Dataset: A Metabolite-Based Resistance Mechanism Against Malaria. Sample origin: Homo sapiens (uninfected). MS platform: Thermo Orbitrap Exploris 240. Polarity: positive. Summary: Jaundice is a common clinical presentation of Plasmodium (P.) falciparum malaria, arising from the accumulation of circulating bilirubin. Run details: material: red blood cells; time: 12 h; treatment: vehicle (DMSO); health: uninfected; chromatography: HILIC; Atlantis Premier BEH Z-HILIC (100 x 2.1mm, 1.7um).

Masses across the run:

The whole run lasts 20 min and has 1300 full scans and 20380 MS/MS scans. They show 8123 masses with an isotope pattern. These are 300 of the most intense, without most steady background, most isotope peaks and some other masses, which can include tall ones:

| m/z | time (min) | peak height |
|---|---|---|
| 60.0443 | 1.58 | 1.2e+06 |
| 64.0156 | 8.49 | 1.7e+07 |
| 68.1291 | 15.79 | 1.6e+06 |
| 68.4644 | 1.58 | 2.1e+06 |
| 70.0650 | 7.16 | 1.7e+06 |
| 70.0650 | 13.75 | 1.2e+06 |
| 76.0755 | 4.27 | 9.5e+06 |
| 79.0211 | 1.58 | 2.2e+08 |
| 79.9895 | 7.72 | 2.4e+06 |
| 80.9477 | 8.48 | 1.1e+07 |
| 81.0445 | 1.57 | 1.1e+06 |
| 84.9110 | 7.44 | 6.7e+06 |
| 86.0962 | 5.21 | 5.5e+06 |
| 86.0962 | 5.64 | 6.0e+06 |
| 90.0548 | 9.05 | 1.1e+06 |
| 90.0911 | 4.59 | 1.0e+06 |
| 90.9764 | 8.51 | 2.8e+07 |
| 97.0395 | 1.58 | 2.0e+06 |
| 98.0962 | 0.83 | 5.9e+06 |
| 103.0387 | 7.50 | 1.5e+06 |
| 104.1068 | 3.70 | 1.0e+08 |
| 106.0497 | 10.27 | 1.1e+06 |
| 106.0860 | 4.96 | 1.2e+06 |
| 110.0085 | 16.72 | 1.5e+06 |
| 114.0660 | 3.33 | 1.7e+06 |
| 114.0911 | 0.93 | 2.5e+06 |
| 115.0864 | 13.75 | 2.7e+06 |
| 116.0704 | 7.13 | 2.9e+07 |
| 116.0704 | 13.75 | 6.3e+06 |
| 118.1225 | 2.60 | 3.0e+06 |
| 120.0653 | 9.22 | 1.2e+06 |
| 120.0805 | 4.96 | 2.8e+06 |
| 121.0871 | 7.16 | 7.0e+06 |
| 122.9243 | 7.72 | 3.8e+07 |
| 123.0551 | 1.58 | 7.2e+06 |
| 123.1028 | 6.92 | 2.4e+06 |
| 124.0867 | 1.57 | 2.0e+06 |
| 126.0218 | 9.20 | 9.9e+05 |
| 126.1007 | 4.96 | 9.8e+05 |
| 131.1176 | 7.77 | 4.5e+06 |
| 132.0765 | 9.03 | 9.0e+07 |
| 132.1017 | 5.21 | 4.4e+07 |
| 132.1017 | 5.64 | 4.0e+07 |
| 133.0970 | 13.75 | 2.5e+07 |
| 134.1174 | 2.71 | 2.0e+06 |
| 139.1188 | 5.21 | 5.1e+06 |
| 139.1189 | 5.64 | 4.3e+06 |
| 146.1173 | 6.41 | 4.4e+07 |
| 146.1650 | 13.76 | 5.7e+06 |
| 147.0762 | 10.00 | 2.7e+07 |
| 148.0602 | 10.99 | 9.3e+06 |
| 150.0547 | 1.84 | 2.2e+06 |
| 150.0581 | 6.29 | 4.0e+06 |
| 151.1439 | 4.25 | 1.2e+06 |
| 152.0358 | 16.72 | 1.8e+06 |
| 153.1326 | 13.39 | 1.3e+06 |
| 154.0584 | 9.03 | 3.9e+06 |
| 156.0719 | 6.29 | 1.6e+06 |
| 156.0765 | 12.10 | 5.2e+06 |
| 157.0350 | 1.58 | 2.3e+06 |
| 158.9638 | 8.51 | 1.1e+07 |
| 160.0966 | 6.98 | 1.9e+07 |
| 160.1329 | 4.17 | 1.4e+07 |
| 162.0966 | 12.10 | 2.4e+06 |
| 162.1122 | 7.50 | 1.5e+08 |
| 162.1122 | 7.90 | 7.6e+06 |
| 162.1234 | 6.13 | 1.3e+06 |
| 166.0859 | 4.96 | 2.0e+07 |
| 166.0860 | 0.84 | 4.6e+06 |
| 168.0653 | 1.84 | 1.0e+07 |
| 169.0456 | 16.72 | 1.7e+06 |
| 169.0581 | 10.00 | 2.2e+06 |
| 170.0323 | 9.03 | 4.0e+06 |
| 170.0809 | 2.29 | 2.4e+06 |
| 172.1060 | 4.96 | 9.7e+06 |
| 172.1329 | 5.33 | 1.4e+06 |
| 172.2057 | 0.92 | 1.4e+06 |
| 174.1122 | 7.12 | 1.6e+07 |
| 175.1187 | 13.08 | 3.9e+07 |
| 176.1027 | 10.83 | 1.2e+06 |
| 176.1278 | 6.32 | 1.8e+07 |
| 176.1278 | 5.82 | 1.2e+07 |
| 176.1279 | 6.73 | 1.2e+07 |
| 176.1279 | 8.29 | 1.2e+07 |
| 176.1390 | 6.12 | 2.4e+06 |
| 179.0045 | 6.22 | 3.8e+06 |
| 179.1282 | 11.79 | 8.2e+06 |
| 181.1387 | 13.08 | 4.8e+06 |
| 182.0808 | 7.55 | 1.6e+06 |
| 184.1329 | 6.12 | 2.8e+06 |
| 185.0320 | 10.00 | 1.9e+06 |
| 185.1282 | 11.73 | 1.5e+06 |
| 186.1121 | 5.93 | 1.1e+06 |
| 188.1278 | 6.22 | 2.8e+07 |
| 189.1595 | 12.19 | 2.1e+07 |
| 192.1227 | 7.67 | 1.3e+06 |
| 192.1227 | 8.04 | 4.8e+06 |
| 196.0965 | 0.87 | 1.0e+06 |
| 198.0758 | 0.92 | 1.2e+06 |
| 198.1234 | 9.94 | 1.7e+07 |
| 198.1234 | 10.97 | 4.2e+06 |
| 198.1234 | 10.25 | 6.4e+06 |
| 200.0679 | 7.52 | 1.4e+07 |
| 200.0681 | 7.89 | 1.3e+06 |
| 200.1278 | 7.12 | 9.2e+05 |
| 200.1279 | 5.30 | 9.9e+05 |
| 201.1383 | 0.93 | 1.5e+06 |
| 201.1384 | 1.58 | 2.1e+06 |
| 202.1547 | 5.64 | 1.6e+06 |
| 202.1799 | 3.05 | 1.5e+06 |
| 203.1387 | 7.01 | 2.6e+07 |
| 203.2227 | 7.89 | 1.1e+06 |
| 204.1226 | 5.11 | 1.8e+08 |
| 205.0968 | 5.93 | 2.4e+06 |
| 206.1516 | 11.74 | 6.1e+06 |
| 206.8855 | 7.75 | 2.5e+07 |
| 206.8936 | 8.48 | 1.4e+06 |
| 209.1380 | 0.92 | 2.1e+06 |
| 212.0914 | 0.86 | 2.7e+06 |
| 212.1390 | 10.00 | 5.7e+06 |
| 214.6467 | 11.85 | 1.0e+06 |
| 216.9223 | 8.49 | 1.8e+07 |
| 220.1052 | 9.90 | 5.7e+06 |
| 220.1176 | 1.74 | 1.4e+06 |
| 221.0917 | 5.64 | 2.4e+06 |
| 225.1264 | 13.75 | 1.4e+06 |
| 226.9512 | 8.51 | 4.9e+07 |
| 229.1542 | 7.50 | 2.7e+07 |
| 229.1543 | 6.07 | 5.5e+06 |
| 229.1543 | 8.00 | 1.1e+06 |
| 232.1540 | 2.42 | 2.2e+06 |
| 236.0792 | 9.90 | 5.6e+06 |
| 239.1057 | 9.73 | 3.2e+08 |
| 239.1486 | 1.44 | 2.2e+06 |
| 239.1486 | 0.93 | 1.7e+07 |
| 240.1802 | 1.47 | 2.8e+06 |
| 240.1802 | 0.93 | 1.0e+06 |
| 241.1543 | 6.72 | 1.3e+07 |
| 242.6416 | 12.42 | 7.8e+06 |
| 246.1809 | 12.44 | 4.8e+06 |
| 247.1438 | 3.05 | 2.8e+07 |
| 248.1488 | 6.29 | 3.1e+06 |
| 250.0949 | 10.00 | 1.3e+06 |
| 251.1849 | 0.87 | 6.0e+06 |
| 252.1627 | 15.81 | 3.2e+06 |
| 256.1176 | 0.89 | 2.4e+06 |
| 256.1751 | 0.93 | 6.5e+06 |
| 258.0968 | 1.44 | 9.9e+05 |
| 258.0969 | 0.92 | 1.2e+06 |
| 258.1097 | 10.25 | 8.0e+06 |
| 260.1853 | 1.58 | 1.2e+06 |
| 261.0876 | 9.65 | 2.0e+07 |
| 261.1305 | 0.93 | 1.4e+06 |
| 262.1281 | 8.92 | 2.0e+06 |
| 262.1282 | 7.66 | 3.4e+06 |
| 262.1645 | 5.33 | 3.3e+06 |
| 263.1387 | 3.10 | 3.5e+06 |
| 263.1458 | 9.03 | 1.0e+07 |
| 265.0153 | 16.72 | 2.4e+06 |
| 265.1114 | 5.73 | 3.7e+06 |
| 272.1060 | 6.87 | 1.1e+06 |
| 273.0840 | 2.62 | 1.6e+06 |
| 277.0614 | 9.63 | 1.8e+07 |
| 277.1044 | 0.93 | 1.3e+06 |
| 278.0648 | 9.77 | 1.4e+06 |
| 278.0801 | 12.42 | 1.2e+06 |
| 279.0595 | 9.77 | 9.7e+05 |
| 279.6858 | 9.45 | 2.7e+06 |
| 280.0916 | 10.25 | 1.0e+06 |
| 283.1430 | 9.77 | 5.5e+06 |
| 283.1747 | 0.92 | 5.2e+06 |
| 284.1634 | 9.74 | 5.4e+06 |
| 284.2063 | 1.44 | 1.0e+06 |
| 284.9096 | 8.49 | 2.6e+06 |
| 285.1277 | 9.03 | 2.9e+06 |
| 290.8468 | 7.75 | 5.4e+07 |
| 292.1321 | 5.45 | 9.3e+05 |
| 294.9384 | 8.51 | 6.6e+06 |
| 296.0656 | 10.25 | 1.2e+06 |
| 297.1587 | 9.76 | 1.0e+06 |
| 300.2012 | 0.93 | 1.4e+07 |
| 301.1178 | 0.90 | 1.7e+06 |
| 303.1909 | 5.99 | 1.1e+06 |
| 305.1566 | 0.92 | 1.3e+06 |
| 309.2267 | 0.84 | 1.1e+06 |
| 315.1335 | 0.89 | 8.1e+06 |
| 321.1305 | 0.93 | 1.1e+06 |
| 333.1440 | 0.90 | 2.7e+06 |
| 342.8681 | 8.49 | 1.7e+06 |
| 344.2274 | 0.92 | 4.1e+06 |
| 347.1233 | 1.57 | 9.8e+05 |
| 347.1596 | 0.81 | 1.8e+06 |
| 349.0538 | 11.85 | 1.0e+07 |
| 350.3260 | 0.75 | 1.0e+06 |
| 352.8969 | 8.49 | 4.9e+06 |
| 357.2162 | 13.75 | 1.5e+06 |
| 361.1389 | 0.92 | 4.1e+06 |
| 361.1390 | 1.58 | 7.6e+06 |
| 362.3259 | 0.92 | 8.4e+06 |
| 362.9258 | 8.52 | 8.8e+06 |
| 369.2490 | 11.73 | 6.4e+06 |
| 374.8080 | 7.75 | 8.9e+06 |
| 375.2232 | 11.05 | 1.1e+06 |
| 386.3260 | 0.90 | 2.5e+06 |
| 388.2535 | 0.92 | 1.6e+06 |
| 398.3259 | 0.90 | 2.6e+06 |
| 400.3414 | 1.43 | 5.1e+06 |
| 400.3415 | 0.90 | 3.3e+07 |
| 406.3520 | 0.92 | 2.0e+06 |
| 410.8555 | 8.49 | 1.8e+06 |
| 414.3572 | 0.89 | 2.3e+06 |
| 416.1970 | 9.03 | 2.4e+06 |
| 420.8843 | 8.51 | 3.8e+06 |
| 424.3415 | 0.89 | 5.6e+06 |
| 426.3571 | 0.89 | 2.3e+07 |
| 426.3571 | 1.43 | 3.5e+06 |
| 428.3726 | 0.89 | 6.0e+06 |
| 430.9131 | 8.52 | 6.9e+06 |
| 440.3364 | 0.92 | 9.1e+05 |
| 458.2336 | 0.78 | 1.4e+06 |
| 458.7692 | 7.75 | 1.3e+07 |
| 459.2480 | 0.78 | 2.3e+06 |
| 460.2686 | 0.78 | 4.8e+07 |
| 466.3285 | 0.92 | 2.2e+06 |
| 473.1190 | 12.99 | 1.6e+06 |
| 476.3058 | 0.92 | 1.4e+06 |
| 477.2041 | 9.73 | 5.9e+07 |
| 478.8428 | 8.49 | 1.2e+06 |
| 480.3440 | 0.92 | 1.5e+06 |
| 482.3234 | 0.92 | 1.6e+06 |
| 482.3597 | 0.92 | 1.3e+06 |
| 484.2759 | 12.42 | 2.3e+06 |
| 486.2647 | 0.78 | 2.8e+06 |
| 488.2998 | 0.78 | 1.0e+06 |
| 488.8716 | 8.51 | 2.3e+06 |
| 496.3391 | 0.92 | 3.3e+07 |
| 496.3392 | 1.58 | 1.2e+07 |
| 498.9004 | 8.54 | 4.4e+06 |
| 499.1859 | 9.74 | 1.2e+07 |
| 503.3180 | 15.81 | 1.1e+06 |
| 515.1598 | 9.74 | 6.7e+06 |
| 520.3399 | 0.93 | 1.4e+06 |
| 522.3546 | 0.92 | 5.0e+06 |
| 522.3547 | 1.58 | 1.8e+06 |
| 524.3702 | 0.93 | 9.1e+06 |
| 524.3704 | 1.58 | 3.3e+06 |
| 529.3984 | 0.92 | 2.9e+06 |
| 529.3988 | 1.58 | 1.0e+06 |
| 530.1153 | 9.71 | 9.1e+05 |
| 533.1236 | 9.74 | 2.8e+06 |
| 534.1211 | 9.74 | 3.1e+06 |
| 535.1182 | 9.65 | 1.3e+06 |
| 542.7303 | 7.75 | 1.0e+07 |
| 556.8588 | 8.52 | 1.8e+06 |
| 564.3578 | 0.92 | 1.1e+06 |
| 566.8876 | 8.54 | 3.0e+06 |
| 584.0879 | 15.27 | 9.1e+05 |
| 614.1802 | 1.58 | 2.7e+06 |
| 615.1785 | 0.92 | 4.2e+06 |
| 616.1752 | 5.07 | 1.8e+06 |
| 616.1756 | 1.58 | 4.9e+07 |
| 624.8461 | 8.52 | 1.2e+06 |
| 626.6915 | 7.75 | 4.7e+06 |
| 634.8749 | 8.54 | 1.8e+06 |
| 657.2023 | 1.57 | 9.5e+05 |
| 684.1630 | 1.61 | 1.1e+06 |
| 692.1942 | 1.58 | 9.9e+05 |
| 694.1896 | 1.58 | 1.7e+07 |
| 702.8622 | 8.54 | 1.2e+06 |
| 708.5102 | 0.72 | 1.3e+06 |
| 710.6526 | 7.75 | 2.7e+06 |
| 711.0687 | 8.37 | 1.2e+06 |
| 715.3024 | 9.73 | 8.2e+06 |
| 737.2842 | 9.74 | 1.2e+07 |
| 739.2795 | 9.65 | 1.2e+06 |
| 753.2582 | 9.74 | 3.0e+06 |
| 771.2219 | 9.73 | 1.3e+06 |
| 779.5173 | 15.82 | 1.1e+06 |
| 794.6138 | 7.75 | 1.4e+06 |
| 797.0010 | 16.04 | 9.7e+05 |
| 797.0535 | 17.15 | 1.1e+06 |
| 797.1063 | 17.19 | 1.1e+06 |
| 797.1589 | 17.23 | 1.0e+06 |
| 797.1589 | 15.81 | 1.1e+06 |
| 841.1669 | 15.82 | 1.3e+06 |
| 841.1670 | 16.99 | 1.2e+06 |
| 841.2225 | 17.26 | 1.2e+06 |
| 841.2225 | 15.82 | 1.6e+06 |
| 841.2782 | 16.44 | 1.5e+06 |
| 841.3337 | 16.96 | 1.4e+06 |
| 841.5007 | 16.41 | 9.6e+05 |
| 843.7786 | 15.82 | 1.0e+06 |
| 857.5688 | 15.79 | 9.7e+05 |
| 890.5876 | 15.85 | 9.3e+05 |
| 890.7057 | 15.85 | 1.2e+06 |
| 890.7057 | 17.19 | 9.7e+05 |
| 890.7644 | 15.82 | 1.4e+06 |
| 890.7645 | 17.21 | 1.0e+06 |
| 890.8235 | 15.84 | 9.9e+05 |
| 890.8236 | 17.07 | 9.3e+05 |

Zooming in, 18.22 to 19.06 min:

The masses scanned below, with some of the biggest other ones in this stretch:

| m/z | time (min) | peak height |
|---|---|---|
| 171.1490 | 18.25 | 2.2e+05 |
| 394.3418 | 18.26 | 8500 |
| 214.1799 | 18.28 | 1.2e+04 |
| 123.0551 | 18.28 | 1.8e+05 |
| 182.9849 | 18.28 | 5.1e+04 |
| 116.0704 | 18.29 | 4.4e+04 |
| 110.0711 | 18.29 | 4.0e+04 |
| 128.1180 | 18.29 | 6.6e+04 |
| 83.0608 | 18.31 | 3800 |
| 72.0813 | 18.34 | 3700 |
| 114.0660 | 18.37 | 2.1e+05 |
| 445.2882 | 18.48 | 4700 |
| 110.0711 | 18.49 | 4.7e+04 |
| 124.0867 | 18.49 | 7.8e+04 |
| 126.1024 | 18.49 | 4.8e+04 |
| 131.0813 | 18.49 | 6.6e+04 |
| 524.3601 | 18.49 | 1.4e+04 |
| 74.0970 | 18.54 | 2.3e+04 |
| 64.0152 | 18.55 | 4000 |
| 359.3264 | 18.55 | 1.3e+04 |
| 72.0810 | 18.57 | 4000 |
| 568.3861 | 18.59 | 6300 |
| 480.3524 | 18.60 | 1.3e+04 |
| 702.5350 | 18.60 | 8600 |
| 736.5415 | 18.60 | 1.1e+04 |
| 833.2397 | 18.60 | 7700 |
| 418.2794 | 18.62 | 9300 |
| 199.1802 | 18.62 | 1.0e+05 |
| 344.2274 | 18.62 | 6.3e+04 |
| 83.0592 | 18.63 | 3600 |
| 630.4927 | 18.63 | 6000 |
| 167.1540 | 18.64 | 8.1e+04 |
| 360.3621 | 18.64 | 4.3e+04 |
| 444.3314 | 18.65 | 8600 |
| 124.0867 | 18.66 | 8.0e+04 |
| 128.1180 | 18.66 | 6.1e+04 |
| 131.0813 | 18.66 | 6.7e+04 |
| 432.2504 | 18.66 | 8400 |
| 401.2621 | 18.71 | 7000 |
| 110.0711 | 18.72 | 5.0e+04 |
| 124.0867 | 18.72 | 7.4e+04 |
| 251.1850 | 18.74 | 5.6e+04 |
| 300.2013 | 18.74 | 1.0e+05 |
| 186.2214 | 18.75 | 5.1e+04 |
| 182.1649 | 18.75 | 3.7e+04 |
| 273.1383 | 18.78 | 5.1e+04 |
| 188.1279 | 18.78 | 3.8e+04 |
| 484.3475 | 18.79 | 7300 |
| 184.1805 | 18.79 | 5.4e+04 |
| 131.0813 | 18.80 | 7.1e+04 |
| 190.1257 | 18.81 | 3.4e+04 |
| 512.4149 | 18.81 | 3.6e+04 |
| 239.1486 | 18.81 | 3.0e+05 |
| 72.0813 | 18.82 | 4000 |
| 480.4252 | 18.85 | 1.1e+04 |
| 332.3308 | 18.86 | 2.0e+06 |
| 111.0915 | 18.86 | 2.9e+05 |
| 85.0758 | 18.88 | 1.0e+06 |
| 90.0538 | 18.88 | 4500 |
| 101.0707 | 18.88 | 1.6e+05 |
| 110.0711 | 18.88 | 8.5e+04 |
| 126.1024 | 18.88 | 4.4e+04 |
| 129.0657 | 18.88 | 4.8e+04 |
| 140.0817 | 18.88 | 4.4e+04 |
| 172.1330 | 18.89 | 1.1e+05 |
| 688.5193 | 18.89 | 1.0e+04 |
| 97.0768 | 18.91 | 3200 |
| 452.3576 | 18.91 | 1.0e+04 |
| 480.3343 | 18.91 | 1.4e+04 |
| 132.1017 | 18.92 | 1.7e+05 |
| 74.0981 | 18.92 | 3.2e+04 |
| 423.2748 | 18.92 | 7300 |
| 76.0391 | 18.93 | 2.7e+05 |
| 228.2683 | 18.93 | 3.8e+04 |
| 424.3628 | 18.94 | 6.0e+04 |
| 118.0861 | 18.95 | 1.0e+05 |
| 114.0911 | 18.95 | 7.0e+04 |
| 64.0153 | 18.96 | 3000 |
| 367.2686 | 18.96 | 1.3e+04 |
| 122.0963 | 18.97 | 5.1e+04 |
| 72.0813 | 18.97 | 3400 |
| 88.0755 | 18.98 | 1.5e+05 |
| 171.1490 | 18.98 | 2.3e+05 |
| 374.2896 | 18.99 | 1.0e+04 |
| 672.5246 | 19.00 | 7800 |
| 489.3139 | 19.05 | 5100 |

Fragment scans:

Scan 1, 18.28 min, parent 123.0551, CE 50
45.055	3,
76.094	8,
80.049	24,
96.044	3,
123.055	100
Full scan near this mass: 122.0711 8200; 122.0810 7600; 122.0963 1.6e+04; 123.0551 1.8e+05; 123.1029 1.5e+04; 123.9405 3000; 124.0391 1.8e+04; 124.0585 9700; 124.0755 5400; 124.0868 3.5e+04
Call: Tentatively Isonicotinamide, NC(=O)c1ccncc1 or a related isomer (C6H6N2O, [M+H]+). Confidence 0.53.
Peak formulas, by exact mass:
  80.049 = C5H6N+
  96.044 = C5H6NO+
  123.055 = C6H7N2O+ precursor

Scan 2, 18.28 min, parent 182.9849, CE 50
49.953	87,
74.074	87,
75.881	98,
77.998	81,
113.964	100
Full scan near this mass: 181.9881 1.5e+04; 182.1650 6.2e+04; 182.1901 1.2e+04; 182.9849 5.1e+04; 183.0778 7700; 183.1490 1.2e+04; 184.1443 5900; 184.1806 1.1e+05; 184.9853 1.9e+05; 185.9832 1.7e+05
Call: Likely inorganic or metal-containing ion. Confidence 0.65.

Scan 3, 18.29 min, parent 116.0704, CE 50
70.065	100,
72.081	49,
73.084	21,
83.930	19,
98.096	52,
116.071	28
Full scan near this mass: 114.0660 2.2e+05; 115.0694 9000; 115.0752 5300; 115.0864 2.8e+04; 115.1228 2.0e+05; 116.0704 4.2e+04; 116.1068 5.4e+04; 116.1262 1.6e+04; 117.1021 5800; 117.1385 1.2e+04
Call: Ion C5H10NO2+, likely [M+H]+ of C5H9NO2; structure open. Confidence 0.85. The spectrum may be mixed.
Chance of each structure for C5H9NO2 [M+H]+:
  Proline, O=C(O)C1CCCN1 0.14
  none of these 0.86
Peak formulas, by exact mass:
  70.065 = C4H8N+
  72.081 = C4H10N+
  116.071 = C5H10NO2+ precursor

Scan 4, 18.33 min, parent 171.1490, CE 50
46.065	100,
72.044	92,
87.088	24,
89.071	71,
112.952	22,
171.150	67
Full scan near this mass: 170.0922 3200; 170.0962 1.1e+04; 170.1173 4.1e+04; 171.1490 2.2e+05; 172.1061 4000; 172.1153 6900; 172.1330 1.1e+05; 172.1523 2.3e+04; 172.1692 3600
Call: Ion C9H19N2O+, likely [M+H]+ of C9H18N2O; structure open. Confidence 0.81. Likely class: Organic carbonic acids and derivatives.
Chance of each structure for C9H18N2O [M+H]+:
  3-Cyclohexyl-1,1-dimethylurea, CN(C)C(=O)NC1CCCCC1 0.10
  1-Cyclohexyl-3-ethylurea, CCNC(=O)NC1CCCCC1 0.05
  none of these 0.85
Peak formulas, by exact mass:
  46.065 = C2H8N+
  72.044 = C3H6NO+
  89.071 = C3H9N2O+
  171.150 = C9H19N2O+ precursor

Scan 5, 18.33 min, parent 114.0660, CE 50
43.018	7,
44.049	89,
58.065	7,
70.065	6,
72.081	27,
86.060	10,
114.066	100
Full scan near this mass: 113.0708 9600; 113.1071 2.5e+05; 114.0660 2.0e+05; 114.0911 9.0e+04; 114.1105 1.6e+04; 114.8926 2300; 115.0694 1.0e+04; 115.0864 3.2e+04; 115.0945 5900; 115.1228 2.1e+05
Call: [M+H]+ of C4H7N3O, probably Creatinine, CN1CC(=O)NC1=N. Confidence 0.87. Likely class: Carboxylic acids and derivatives.
Chance of each structure for C4H7N3O [M+H]+:
  Creatinine, CN1CC(=O)NC1=N 0.87
  none of these 0.13
Peak formulas, by exact mass:
  43.018 = C2H3O+
  44.049 = C2H6N+
  58.065 = C3H8N+
  114.066 = C4H8N3O+ precursor

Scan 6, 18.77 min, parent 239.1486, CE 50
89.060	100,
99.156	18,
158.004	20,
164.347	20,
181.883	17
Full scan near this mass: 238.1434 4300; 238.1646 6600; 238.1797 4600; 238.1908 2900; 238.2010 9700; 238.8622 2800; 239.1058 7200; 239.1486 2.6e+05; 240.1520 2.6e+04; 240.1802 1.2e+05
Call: Ion formula C10H23O6+; adduct and structure open. Confidence 0.95.
Chance of each structure for C10H22O6 [M+H]+:
  pentaethylene glycol, OCCOCCOCCOCCOCCO 0.48
  none of these 0.52
Peak formulas, by exact mass:
  89.060 = C4H9O2+

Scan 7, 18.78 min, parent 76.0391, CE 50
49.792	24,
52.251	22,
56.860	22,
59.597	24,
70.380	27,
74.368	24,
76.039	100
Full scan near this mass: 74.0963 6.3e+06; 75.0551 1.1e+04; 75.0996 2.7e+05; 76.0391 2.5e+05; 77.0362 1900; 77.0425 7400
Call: Ion formula C2H6NO2+; adduct and structure open. A better scan would help confirm this. Much of the strong signal is not assigned to this ion.

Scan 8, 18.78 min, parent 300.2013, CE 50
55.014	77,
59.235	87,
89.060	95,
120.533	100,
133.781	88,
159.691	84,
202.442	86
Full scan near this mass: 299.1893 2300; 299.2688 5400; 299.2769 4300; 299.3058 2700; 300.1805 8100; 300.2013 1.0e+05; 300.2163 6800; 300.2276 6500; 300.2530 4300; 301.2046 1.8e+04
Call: Best ion formula, uncertain: C12H30NO7+. Another ion of the same compound would help confirm this. Much of the strong signal is not assigned to this ion.

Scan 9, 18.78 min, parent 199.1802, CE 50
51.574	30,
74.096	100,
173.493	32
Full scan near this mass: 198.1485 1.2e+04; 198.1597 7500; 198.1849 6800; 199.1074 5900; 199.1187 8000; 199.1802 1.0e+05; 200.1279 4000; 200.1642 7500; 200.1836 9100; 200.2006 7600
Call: Ion C11H23N2O+, likely [M+H]+ of C11H22N2O; structure open. A better scan would help confirm this. Confidence 0.89.
Chance of each structure for C11H22N2O [M+H]+:
  3-cyclohexyl-1,1-diethylurea, CCN(CC)C(=O)NC1CCCCC1 0.18
  none of these 0.82
Peak formulas, by exact mass:
  74.096 = C4H12N+

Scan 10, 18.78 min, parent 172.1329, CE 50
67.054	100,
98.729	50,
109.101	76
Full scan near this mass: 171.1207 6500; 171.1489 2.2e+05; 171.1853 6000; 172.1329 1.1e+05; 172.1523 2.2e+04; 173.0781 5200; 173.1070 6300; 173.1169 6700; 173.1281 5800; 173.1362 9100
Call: Ion formula C9H18NO2+; adduct and structure open. Confidence 1.00.
Peak formulas, by exact mass:
  67.054 = C5H7+
  109.101 = C8H13+

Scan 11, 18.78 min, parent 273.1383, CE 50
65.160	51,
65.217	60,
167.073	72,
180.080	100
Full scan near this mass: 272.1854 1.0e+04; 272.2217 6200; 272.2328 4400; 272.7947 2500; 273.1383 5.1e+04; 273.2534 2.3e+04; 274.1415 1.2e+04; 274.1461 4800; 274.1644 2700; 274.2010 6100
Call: Ion C19H17N2+, likely [M+H]+ of C19H16N2; structure open. Confidence 0.88.
Peak formulas, by exact mass:
  167.073 = C12H9N+•
  180.080 = C13H10N+

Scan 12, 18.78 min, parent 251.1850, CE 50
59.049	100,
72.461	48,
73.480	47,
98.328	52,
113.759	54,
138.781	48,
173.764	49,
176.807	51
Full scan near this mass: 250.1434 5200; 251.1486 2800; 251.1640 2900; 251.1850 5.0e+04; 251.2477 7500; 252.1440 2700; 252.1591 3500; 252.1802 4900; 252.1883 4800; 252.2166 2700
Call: Best ion formula, uncertain: C12H27O5+. A better scan would help confirm this. Much of the strong signal is not assigned to this ion.

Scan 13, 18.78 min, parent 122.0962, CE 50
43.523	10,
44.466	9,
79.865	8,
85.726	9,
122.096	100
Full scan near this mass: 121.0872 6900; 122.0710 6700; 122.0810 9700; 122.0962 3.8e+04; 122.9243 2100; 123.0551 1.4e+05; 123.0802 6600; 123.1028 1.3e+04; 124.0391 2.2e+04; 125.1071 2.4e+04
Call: Ion formula C8H12N+; adduct and structure open. A better scan would help confirm this.

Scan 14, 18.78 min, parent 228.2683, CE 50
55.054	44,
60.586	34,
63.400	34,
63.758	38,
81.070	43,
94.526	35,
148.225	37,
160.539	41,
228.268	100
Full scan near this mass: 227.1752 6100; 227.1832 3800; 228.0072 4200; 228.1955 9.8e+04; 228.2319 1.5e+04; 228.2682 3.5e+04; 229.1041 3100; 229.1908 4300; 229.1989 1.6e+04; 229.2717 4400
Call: Best ion formula, uncertain: C15H34N+. Much of the strong signal is not assigned to this ion. The spectrum may be mixed.

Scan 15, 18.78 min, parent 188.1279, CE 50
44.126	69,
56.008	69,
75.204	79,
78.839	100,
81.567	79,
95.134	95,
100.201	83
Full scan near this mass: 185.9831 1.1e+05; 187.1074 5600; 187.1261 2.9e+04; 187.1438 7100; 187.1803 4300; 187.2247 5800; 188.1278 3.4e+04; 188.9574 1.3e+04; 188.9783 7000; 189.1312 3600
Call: Best ion formula, uncertain: C9H18NO3+. A better scan would help confirm this. Much of the strong signal is not assigned to this ion.

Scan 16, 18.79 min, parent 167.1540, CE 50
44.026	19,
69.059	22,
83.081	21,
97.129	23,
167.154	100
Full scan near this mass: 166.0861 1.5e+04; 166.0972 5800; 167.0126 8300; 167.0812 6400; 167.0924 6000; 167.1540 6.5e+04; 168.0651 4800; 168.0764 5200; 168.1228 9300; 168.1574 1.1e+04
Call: Best ion formula, uncertain: C10H19N2+.

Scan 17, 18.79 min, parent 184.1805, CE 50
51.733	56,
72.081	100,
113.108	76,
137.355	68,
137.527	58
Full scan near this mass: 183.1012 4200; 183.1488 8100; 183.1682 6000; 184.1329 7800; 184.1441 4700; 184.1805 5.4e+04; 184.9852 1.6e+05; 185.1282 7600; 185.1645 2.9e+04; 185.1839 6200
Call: Ion formula C10H22N3+; adduct and structure open. Much of the strong signal is not assigned to this ion.

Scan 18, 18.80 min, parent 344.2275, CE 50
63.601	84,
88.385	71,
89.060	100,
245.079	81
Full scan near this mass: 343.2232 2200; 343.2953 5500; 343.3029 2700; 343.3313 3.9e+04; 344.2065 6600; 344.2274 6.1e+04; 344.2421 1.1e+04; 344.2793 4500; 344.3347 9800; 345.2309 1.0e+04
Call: Best ion formula, uncertain: C14H34NO8+. A better scan would help confirm this. Much of the strong signal is not assigned to this ion.

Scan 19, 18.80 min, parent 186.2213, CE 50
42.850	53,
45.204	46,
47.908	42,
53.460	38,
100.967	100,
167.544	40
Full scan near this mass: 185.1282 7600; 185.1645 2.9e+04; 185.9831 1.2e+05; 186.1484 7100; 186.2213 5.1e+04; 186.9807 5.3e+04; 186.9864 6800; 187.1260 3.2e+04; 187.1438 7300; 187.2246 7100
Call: Ion formula C12H28N+; adduct and structure open. A better scan would help confirm this. Much of the strong signal is not assigned to this ion. The spectrum may be mixed.

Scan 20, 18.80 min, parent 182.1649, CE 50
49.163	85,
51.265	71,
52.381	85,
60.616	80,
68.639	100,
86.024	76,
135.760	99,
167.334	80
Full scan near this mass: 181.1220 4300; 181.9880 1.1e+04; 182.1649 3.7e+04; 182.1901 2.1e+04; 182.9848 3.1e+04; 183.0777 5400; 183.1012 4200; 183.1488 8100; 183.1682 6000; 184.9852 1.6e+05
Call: Best ion formula, uncertain: C10H20N3+. A better scan would help confirm this. Much of the strong signal is not assigned to this ion. The spectrum may be mixed.

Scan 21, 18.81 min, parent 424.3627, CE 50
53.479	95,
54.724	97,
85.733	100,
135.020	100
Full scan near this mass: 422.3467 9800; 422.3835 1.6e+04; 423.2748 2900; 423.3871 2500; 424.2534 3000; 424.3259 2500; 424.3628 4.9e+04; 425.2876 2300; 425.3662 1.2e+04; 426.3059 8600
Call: Best ion formula, uncertain: C22H50NO6+. A better scan would help confirm this. Much of the strong signal is not assigned to this ion.

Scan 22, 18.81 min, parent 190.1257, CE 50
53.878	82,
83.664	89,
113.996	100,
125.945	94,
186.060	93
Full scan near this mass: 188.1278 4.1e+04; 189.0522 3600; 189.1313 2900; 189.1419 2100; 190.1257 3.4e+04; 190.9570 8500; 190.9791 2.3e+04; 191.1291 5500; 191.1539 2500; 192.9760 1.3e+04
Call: Best ion formula, uncertain: C9H20NOS+. Much of the strong signal is not assigned to this ion.

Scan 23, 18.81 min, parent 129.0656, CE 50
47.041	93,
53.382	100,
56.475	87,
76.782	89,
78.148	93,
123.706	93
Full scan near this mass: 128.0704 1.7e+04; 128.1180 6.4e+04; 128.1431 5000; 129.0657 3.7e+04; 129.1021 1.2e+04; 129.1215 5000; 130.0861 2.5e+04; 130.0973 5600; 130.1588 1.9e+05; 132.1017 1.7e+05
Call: Best ion formula, uncertain: C5H9N2O2+. A better scan would help confirm this. Much of the strong signal is not assigned to this ion.

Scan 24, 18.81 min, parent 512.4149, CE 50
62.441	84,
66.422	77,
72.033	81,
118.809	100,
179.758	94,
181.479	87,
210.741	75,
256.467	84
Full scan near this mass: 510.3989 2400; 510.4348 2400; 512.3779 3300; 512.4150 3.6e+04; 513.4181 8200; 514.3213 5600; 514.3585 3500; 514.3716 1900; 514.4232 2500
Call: Best ion formula, uncertain: C26H58NO8+. A better scan would help confirm this. Much of the strong signal is not assigned to this ion.

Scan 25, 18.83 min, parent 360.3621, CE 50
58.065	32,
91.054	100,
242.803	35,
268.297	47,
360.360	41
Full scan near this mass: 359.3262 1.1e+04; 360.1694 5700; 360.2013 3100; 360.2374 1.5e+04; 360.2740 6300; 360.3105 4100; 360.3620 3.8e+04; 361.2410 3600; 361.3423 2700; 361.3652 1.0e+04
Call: Cetalkonium, CCCCCCCCCCCCCCCC[N+](C)(C)Cc1ccccc1 or a close isomer (C25H46N, [M]+). Confidence 0.96. Likely class: Benzene and substituted derivatives.
Chance of each structure for C25H46N [M]+:
  Cetalkonium, CCCCCCCCCCCCCCCC[N+](C)(C)Cc1ccccc1 0.48
  none of these 0.52
Peak formulas, by exact mass:
  58.065 = C3H8N+
  91.054 = C7H7+
  360.360 = C25H46N+ precursor

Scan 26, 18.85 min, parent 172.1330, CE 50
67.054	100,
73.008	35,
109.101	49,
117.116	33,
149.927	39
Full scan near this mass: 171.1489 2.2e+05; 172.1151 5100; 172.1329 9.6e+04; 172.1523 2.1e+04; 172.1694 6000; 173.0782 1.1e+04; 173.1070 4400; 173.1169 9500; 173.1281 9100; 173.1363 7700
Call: Ion formula C9H18NO2+; adduct and structure open. Confidence 0.99.
Chance of each structure for C9H17NO2 [M+H]+:
  1-Amino-4-ethylcyclohexanecarboxylic acid, CCC1CCC(N)(C(=O)O)CC1 0.21
  none of these 0.79
Peak formulas, by exact mass:
  67.054 = C5H7+
  109.101 = C8H13+

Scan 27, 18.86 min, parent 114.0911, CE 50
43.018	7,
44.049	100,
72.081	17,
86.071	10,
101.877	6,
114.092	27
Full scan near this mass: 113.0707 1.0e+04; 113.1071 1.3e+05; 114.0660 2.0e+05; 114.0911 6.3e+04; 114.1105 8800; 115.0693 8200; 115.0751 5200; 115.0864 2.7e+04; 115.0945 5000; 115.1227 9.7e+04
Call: Ion formula C6H12NO+; adduct and structure open. Confidence 0.99.
Peak formulas, by exact mass:
  43.018 = C2H3O+
  44.049 = C2H6N+
  72.081 = C4H10N+
  114.092 = C6H12NO+ precursor

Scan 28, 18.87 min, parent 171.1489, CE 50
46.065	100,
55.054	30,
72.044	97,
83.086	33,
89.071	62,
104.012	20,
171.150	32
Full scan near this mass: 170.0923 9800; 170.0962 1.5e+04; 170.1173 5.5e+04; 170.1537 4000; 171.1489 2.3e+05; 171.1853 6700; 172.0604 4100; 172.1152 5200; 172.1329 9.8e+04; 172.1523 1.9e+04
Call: 3-Cyclohexyl-1,1-dimethylurea, CN(C)C(=O)NC1CCCCC1; C9H18N2O, [M+H]+. No standard was run. Confidence 0.92. Likely class: Organic carbonic acids and derivatives.
Chance of each structure for C9H18N2O [M+H]+:
  3-Cyclohexyl-1,1-dimethylurea, CN(C)C(=O)NC1CCCCC1 0.92
  none of these 0.08
Peak formulas, by exact mass:
  46.065 = C2H8N+
  55.054 = C4H7+
  72.044 = C3H6NO+
  83.086 = C6H11+ (*C1CCCCC1)
  89.071 = C3H9N2O+
  171.150 = C9H19N2O+ precursor

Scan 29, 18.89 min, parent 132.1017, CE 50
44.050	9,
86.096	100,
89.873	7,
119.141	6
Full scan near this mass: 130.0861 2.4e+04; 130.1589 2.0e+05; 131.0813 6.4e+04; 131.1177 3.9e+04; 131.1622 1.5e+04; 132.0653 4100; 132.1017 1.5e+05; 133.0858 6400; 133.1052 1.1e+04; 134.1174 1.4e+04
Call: Ion C6H14NO2+, likely [M+H]+ of C6H13NO2; structure open. Confidence 0.91. Likely class: Carboxylic acids and derivatives.
Chance of each structure for C6H13NO2 [M+H]+:
  Leucine, CC(C)CC(N)C(=O)O 0.34
  none of these 0.66
Peak formulas, by exact mass:
  44.050 = C2H6N+
  86.096 = C5H12N+

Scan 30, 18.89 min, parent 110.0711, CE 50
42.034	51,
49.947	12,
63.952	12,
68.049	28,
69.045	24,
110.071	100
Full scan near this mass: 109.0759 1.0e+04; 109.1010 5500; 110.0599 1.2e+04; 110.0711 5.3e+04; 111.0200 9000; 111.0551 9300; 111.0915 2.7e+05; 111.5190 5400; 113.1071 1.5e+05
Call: Ion formula C5H8N3+; adduct and structure open. Confidence 0.99.
Peak formulas, by exact mass:
  42.034 = C2H4N+
  68.049 = C4H6N+
  69.045 = C3H5N2+
  110.071 = C5H8N3+ precursor

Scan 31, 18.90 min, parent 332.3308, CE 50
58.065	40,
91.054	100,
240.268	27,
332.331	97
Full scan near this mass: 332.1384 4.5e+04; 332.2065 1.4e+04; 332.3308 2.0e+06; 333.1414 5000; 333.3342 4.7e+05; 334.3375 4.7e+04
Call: Ion formula C23H42N+; adduct and structure open. Confidence 1.00. Likely class: Benzene and substituted derivatives.
Peak formulas, by exact mass:
  58.065 = C3H8N+
  91.054 = C7H7+
  240.268 = C16H34N+
  332.331 = C23H42N+ precursor

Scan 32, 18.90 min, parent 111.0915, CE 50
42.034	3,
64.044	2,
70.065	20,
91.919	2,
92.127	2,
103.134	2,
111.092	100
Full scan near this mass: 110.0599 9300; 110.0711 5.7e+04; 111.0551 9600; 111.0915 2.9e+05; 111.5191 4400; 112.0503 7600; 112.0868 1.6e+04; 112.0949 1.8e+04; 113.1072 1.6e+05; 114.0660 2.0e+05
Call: Ion formula C6H11N2+; adduct and structure open. Confidence 0.97.
Peak formulas, by exact mass:
  42.034 = C2H4N+
  70.065 = C4H8N+
  111.092 = C6H11N2+ precursor

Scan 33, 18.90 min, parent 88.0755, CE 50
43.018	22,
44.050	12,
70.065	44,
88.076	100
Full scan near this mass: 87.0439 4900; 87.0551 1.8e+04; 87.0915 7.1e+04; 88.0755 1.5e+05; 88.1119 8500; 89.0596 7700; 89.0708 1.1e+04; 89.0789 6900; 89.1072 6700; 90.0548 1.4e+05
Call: Ion C4H10NO+, likely [M+H]+ of C4H9NO; structure open. Confidence 0.92.
Chance of each structure for C4H9NO [M+H]+:
  Dimethylacetamide, CC(=O)N(C)C 0.06
  3-aminobutan-2-one, CC(=O)C(C)N 0.05
  none of these 0.89
Peak formulas, by exact mass:
  43.018 = C2H3O+
  44.050 = C2H6N+
  70.065 = C4H8N+
  88.076 = C4H10NO+ precursor

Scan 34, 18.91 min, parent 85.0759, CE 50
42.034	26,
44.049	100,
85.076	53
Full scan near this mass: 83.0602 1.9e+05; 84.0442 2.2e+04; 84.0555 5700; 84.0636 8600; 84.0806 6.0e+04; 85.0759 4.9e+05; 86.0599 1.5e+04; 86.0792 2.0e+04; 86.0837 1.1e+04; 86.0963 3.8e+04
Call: Ion formula C4H9N2+; adduct and structure open. Confidence 0.95.
Peak formulas, by exact mass:
  42.034 = C2H4N+
  44.049 = C2H6N+
  85.076 = C4H9N2+ precursor

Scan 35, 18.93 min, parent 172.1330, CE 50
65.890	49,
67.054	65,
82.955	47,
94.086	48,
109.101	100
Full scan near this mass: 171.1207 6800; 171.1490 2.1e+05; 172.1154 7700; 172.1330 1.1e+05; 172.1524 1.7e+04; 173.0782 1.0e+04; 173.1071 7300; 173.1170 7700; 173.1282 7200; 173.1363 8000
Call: Ion formula C9H18NO2+; adduct and structure open. Confidence 0.98.
Peak formulas, by exact mass:
  67.054 = C5H7+
  109.101 = C8H13+

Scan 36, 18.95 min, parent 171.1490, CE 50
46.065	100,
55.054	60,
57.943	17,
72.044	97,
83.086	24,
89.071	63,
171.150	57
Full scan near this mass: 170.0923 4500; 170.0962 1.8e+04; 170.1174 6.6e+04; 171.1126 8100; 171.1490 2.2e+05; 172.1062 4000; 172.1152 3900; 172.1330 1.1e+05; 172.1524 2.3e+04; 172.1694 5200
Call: 3-Cyclohexyl-1,1-dimethylurea, CN(C)C(=O)NC1CCCCC1; C9H18N2O, [M+H]+. No standard was run. Confidence 0.92.
Chance of each structure for C9H18N2O [M+H]+:
  3-Cyclohexyl-1,1-dimethylurea, CN(C)C(=O)NC1CCCCC1 0.92
  none of these 0.08
Peak formulas, by exact mass:
  46.065 = C2H8N+
  55.054 = C4H7+
  72.044 = C3H6NO+
  83.086 = C6H11+ (*C1CCCCC1)
  89.071 = C3H9N2O+
  171.150 = C9H19N2O+ precursor

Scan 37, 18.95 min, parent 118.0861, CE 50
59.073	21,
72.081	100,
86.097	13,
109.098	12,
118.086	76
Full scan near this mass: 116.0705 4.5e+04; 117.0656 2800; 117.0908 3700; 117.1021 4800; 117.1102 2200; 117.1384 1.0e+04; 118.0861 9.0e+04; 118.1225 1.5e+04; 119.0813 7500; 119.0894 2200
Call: Ion formula C5H12NO2+; adduct and structure open. Confidence 1.00. Likely class: Carboxylic acids and derivatives.
Peak formulas, by exact mass:
  72.081 = C4H10N+
  118.086 = C5H12NO2+ precursor

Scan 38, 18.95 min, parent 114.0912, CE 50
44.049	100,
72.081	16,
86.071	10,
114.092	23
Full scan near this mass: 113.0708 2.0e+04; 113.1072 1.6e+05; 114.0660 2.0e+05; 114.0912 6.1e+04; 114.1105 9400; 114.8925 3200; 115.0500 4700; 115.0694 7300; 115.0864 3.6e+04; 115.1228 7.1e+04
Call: Ion formula C6H12NO+; adduct and structure open. Confidence 0.99.
Peak formulas, by exact mass:
  44.049 = C2H6N+
  72.081 = C4H10N+
  114.092 = C6H12NO+ precursor

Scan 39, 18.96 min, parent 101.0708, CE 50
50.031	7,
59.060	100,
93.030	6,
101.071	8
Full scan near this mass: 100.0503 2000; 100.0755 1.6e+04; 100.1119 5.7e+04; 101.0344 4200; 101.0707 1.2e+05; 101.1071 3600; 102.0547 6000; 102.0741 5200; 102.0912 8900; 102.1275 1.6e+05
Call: Ion formula C4H9N2O+; adduct and structure open. Confidence 0.99.
Peak formulas, by exact mass:
  59.060 = C2H7N2+
  101.071 = C4H9N2O+ precursor

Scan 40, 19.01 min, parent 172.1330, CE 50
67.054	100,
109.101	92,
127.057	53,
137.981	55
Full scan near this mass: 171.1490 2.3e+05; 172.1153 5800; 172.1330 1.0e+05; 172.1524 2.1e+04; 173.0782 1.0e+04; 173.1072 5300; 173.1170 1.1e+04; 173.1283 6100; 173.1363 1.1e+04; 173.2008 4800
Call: Ion formula C9H18NO2+; adduct and structure open. Confidence 0.99.
Peak formulas, by exact mass:
  67.054 = C5H7+
  109.101 = C8H13+

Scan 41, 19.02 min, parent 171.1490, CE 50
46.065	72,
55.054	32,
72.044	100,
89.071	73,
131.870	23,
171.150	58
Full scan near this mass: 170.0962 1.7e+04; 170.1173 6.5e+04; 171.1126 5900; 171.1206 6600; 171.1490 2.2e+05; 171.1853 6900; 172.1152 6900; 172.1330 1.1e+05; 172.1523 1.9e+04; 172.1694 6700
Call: 3-Cyclohexyl-1,1-dimethylurea, CN(C)C(=O)NC1CCCCC1; C9H18N2O, [M+H]+. No standard was run. Confidence 0.91. Likely class: Organic carbonic acids and derivatives.
Chance of each structure for C9H18N2O [M+H]+:
  3-Cyclohexyl-1,1-dimethylurea, CN(C)C(=O)NC1CCCCC1 0.91
  none of these 0.09
Peak formulas, by exact mass:
  46.065 = C2H8N+
  55.054 = C4H7+
  72.044 = C3H6NO+
  89.071 = C3H9N2O+
  171.150 = C9H19N2O+ precursor

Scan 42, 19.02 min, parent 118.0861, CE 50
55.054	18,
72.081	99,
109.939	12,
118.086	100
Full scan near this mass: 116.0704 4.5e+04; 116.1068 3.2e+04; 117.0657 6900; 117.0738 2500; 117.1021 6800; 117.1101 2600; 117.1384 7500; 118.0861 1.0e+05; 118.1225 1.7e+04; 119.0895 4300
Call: Ion formula C5H12NO2+; adduct and structure open. Confidence 1.00. Likely class: Carboxylic acids and derivatives.
Peak formulas, by exact mass:
  55.054 = C4H7+
  72.081 = C4H10N+
  118.086 = C5H12NO2+ precursor

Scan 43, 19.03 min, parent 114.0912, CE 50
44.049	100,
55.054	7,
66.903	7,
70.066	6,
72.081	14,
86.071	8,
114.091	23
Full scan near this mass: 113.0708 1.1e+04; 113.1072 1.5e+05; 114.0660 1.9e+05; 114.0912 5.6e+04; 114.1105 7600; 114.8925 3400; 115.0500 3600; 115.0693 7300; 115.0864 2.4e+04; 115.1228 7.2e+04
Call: Ion formula C6H12NO+; adduct and structure open. Confidence 0.97.
Peak formulas, by exact mass:
  44.049 = C2H6N+
  55.054 = C4H7+
  70.066 = C4H8N+
  72.081 = C4H10N+
  114.091 = C6H12NO+ precursor

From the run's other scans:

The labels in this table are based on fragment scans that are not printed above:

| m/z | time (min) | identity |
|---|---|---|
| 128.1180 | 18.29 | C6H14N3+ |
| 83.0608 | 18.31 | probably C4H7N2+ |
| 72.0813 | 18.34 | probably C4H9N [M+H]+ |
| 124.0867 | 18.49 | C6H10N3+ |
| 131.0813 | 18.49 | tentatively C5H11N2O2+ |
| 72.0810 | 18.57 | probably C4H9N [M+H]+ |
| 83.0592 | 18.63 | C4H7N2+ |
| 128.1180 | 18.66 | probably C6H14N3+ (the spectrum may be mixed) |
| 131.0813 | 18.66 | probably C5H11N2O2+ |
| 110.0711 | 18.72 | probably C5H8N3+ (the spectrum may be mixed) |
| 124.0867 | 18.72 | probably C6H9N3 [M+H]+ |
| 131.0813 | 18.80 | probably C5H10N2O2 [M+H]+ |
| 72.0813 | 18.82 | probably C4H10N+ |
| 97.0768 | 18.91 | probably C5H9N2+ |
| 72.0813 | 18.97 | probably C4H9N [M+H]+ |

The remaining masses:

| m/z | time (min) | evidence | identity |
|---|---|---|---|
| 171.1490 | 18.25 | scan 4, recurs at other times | probably C9H18N2O [M+H]+ (perhaps background, or a peak's tail) |
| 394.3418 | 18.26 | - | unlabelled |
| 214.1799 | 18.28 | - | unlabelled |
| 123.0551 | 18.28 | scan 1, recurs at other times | tentatively Isonicotinamide or an isomer, C6H6N2O [M+H]+ (perhaps background, or a peak's tail) |
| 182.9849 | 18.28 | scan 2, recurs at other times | probably an inorganic or metal-containing ion (perhaps background, or a peak's tail) |
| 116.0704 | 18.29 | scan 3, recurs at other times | probably C5H9NO2 [M+H]+ (the spectrum may be mixed) (perhaps background, or a peak's tail) |
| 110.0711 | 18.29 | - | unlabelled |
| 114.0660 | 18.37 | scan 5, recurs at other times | likely Creatinine, C4H7N3O [M+H]+ (perhaps background, or a peak's tail) |
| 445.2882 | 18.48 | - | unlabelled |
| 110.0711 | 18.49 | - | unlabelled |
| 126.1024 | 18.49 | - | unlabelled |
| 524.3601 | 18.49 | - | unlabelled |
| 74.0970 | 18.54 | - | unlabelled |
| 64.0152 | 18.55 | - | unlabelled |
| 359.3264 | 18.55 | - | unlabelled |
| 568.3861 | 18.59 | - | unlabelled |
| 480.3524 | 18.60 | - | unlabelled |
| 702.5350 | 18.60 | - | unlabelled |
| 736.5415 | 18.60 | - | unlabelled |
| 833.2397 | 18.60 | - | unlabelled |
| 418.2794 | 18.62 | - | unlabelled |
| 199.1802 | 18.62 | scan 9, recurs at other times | probably C11H22N2O [M+H]+ (perhaps background, or a peak's tail) |
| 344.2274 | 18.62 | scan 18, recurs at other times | tentatively C14H34NO8+ (the spectrum may be mixed) (perhaps background, or a peak's tail) |
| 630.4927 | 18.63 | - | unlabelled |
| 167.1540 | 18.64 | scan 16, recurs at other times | tentatively C10H19N2+ (perhaps background, or a peak's tail) |
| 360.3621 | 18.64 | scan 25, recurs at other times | Cetalkonium or an isomer, C25H46N [M]+, usually a lab contaminant (perhaps background, or a peak's tail) |
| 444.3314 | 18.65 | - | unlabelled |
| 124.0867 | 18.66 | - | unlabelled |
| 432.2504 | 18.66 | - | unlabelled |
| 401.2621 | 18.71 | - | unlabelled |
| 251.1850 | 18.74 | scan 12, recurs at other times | tentatively C12H27O5+ (the spectrum may be mixed) (perhaps background, or a peak's tail) |
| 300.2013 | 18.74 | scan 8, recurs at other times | tentatively C12H30NO7+ (the spectrum may be mixed) (perhaps background, or a peak's tail) |
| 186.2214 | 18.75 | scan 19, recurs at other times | probably C12H28N+ (the spectrum may be mixed) (perhaps background, or a peak's tail) |
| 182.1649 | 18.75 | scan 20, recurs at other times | tentatively C10H20N3+ (the spectrum may be mixed) (perhaps background, or a peak's tail) |
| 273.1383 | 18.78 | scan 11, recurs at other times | probably C19H16N2 [M+H]+ (perhaps background, or a peak's tail) |
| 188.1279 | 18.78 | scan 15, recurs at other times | tentatively C9H18NO3+ (the spectrum may be mixed) (perhaps background, or a peak's tail) |
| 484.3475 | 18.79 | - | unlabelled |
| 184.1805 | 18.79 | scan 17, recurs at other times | probably C10H22N3+ (the spectrum may be mixed) (perhaps background, or a peak's tail) |
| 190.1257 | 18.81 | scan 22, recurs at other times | tentatively C9H20NOS+ (the spectrum may be mixed) (perhaps background, or a peak's tail) |
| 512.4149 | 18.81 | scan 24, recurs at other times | tentatively C26H58NO8+ (the spectrum may be mixed) (perhaps background, or a peak's tail) |
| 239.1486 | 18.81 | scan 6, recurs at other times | C10H23O6+ (perhaps background, or a peak's tail) |
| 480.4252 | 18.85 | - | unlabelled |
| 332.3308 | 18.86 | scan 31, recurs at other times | C23H42N+ (perhaps background, or a peak's tail) |
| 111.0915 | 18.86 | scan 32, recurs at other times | C6H11N2+ (perhaps background, or a peak's tail) |
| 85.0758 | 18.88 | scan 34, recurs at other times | C4H9N2+ (perhaps background, or a peak's tail) |
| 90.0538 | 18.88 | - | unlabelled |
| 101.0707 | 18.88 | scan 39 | C4H9N2O+ |
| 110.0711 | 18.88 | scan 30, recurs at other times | C5H8N3+ (perhaps background, or a peak's tail) |
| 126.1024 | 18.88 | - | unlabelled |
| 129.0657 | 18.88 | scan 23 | tentatively C5H9N2O2+ (the spectrum may be mixed) |
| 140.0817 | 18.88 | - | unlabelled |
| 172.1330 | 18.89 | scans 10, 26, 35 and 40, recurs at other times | C9H18NO2+ (perhaps background, or a peak's tail) |
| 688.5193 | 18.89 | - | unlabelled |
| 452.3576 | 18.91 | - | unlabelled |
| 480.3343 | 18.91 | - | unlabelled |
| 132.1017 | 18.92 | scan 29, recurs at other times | probably C6H13NO2 [M+H]+ (perhaps background, or a peak's tail) |
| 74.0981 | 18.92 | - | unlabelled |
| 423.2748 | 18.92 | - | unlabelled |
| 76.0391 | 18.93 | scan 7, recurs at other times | probably C2H6NO2+ (the spectrum may be mixed) (perhaps background, or a peak's tail) |
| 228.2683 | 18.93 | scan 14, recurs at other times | tentatively C15H34N+ (the spectrum may be mixed) (perhaps background, or a peak's tail) |
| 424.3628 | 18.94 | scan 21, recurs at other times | tentatively C22H50NO6+ (the spectrum may be mixed) (perhaps background, or a peak's tail) |
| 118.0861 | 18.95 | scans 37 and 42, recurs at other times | C5H12NO2+ (perhaps background, or a peak's tail) |
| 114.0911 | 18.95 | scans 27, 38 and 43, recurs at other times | C6H12NO+ (perhaps background, or a peak's tail) |
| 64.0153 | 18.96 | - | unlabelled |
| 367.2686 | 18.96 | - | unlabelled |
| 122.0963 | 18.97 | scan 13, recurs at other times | probably C8H12N+ (perhaps background, or a peak's tail) |
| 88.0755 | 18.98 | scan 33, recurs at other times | probably C4H9NO [M+H]+ (perhaps background, or a peak's tail) |
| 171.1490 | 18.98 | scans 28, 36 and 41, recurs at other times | 3-Cyclohexyl-1,1-dimethylurea, C9H18N2O [M+H]+ (perhaps background, or a peak's tail) |
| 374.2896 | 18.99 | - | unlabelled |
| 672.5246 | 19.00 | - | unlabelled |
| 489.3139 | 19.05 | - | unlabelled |